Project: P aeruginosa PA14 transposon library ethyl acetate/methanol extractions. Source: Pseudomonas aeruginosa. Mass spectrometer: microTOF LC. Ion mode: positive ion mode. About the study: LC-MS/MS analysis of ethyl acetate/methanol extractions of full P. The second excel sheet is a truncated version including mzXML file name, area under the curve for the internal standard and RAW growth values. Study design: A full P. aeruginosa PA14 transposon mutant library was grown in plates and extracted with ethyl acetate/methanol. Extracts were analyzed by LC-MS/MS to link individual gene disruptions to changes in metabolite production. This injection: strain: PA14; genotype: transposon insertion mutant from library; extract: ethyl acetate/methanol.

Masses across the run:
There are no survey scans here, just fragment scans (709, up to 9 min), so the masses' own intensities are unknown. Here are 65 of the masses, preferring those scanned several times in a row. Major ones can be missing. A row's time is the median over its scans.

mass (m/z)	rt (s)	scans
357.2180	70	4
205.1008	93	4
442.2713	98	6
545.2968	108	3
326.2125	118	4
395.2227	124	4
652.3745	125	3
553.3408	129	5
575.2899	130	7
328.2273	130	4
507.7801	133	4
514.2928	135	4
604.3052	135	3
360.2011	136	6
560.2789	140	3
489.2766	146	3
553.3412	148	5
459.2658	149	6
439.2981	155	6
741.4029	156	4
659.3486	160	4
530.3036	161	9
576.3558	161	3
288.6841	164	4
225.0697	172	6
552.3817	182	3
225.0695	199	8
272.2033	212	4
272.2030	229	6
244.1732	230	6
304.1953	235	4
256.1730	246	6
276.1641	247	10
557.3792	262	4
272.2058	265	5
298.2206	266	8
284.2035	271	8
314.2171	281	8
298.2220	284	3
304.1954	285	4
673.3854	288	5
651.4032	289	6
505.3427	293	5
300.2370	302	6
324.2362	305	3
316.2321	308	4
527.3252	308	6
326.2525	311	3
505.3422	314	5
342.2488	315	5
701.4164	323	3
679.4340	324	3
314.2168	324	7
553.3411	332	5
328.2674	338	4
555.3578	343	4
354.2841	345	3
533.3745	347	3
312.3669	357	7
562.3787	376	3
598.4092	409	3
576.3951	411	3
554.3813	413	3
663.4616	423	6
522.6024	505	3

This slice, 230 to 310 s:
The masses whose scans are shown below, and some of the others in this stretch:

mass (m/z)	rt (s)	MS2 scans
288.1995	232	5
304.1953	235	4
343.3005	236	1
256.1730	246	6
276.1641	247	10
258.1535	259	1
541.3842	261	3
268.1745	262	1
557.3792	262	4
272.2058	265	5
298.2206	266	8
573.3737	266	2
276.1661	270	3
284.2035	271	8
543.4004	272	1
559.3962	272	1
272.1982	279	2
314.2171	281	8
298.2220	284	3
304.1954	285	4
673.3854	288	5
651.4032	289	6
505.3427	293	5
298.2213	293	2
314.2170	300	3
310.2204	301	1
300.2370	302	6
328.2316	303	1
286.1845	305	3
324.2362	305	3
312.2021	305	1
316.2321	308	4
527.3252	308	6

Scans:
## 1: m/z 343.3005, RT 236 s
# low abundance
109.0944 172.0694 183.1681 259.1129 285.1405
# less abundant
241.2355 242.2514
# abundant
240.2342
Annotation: Tentative composition C19H39N2O3+. This scan alone may not settle the call. Confidence 0.84.
Peaks:
  240.2342 = C15H30NO+

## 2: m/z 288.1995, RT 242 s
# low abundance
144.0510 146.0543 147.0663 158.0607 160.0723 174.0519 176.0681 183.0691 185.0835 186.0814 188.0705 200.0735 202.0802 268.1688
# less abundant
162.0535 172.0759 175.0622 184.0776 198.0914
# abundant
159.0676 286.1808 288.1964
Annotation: Tentative composition C18H26NO2+.

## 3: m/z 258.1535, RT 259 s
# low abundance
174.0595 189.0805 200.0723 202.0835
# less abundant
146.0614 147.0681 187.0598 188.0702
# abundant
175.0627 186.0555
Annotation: Probably not a sample metabolite as such: calcium adduct ion, CaC13H25NNa+. Confidence 0.64.

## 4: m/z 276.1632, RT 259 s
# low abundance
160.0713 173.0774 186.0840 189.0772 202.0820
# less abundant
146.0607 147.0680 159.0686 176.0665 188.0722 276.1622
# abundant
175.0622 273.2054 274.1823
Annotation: Tentative composition C16H22NO3+. This scan alone may not settle the call.

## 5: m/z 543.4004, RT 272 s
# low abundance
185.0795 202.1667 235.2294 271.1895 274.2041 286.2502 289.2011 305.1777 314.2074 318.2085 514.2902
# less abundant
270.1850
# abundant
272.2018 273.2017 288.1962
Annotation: Tentative composition C36H51N2O2+. Confidence 0.77.
Peaks:
  270.1850 = C18H24NO+
  272.2018 = C18H26NO+
  286.2502 = C20H32N+
  288.1962 = C18H26NO2+

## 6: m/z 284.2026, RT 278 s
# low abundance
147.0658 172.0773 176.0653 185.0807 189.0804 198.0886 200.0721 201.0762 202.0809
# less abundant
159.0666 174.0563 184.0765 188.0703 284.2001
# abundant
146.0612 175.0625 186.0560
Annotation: Probably not a sample metabolite as such: calcium adduct ion, CaC13H30N3O+. Confidence 0.91.

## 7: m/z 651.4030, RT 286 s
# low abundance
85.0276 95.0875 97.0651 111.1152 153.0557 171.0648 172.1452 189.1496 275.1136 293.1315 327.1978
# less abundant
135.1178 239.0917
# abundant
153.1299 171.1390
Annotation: The ion is C32H59O13+. Confidence 1.00. Class: Fatty Acyls.
Peaks:
  85.0276 = C4H5O2+
  97.0651 = C6H9O+
  111.1152 = C8H15+
  135.1178 = C10H15+
  153.0557 = C8H9O3+
  171.0648 = C8H11O4+
  171.1390 = C10H19O2+
  189.1496 = C10H21O3+
  239.0917 = C12H15O5+
  275.1136 = C12H19O7+
  293.1315 = C23H17+

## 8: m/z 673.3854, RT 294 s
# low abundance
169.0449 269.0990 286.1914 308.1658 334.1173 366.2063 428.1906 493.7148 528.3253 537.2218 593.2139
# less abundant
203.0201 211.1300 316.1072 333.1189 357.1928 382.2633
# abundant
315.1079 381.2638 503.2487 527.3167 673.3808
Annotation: Tentatively Rha-Rha-C10-C10, CCCCCCCC(CC(=O)O)OC(=O)CC(CCCCCCC)OC1OC(C)C(O)C(O)C1OC1OC(C)C(O)C(O)C1O or a related isomer (C32H58O13, [M+Na]+). Confidence 0.63. Class: Fatty Acyls.
Peaks:
  203.0201 = C7H7O7+
  211.1300 = C10H20NaO3+
  357.1928 = C18H29O7+
  527.3167 = C26H48NaO9+
  673.3808 = precursor

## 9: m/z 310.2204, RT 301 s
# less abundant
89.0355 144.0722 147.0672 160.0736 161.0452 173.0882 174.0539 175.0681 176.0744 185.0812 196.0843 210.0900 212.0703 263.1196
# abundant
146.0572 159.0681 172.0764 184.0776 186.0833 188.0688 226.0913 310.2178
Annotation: Tentative composition C21H28NO+. This scan alone may not settle the call. Some main peaks are unassigned, so the spectrum may be mixed.

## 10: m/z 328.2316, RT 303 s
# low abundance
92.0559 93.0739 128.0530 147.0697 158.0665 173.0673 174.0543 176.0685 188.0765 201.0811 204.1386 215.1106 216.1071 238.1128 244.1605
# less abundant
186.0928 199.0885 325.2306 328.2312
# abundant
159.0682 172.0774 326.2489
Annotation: Tentative composition C21H30NO2+. This scan alone may not settle the call.

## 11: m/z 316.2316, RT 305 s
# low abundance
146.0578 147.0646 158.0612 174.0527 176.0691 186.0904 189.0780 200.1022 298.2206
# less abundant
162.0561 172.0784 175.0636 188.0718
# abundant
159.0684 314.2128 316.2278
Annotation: C20H30NO2+; most likely C20H29NO2 as [M+H]+. No structure assigned. Confidence 0.98. Class: Quinolines and derivatives.
Chance of each structure for C20H29NO2 [M+H]+:
  1-hydroxy-2-undecylquinolin-4-one, CCCCCCCCCCCc1cc(=O)c2ccccc2n1O: 46%
  3-hydroxy-2-undecyl-1H-quinolin-4-one, CCCCCCCCCCCc1[nH]c2ccccc2c(=O)c1O: 6%
  2-decyl-1-hydroxy-3-methylquinolin-4-one, CCCCCCCCCCc1c(C)c(=O)c2ccccc2n1O: 4%
  none of these: 44%
Peaks:
  158.0612 = C10H8NO+
  162.0561 = C9H8NO2+
  186.0904 = C12H12NO+
  188.0718 = C11H10NO2+
  316.2278 = precursor

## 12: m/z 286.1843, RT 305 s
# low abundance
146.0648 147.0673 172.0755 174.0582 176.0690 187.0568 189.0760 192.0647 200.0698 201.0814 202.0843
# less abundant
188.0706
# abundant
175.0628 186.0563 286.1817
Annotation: Probably not a sample metabolite as such: calcium adduct ion, CaC15H29NNa+. Confidence 0.79.

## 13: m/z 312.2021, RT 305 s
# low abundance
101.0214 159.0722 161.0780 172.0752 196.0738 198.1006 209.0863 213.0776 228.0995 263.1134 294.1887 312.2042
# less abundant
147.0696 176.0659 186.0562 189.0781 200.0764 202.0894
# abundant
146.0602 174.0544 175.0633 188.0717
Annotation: Probably not a sample metabolite as such: calcium adduct ion, CaC16H34NS+. Confidence 0.58.

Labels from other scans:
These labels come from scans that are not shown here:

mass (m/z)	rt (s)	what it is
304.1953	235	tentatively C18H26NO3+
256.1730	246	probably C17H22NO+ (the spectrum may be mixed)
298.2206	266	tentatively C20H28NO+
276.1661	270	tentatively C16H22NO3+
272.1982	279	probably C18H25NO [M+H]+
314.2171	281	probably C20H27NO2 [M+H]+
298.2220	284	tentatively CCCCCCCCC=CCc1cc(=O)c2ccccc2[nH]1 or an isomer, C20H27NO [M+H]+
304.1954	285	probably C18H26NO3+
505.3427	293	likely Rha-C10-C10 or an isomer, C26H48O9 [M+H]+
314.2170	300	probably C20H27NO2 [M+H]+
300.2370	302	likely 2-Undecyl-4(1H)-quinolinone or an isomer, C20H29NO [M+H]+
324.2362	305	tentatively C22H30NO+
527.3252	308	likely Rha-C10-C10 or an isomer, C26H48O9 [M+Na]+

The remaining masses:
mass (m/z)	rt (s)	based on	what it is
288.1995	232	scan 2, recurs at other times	tentatively C18H26NO2+ (perhaps background, or a peak's tail)
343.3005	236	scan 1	tentatively C19H39N2O3+
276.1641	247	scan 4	tentatively C16H22NO3+
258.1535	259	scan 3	probably a calcium adduct ion
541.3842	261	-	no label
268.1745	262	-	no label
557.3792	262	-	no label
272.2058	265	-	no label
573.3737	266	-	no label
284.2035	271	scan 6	probably a calcium adduct ion
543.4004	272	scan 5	tentatively C36H51N2O2+
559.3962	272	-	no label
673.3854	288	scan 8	tentatively Rha-Rha-C10-C10 or an isomer, C32H58O13 [M+Na]+
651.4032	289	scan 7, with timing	probably [M+H]+ of the molecule that gives 673.3854 (tentatively Rha-Rha-C10-C10 or an isomer)
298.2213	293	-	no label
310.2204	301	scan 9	tentatively C21H28NO+ (the spectrum may be mixed)
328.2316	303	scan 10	tentatively C21H30NO2+
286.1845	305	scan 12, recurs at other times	probably a calcium adduct ion (perhaps background, or a peak's tail)
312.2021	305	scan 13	probably a calcium adduct ion
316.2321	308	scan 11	probably C20H29NO2 [M+H]+

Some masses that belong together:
- At 288 s, 2 masses probably come from one molecule, tentatively Rha-Rha-C10-C10 or an isomer (C32H58O13): 673.3854 [M+Na]+ and 651.4032 [M+H]+.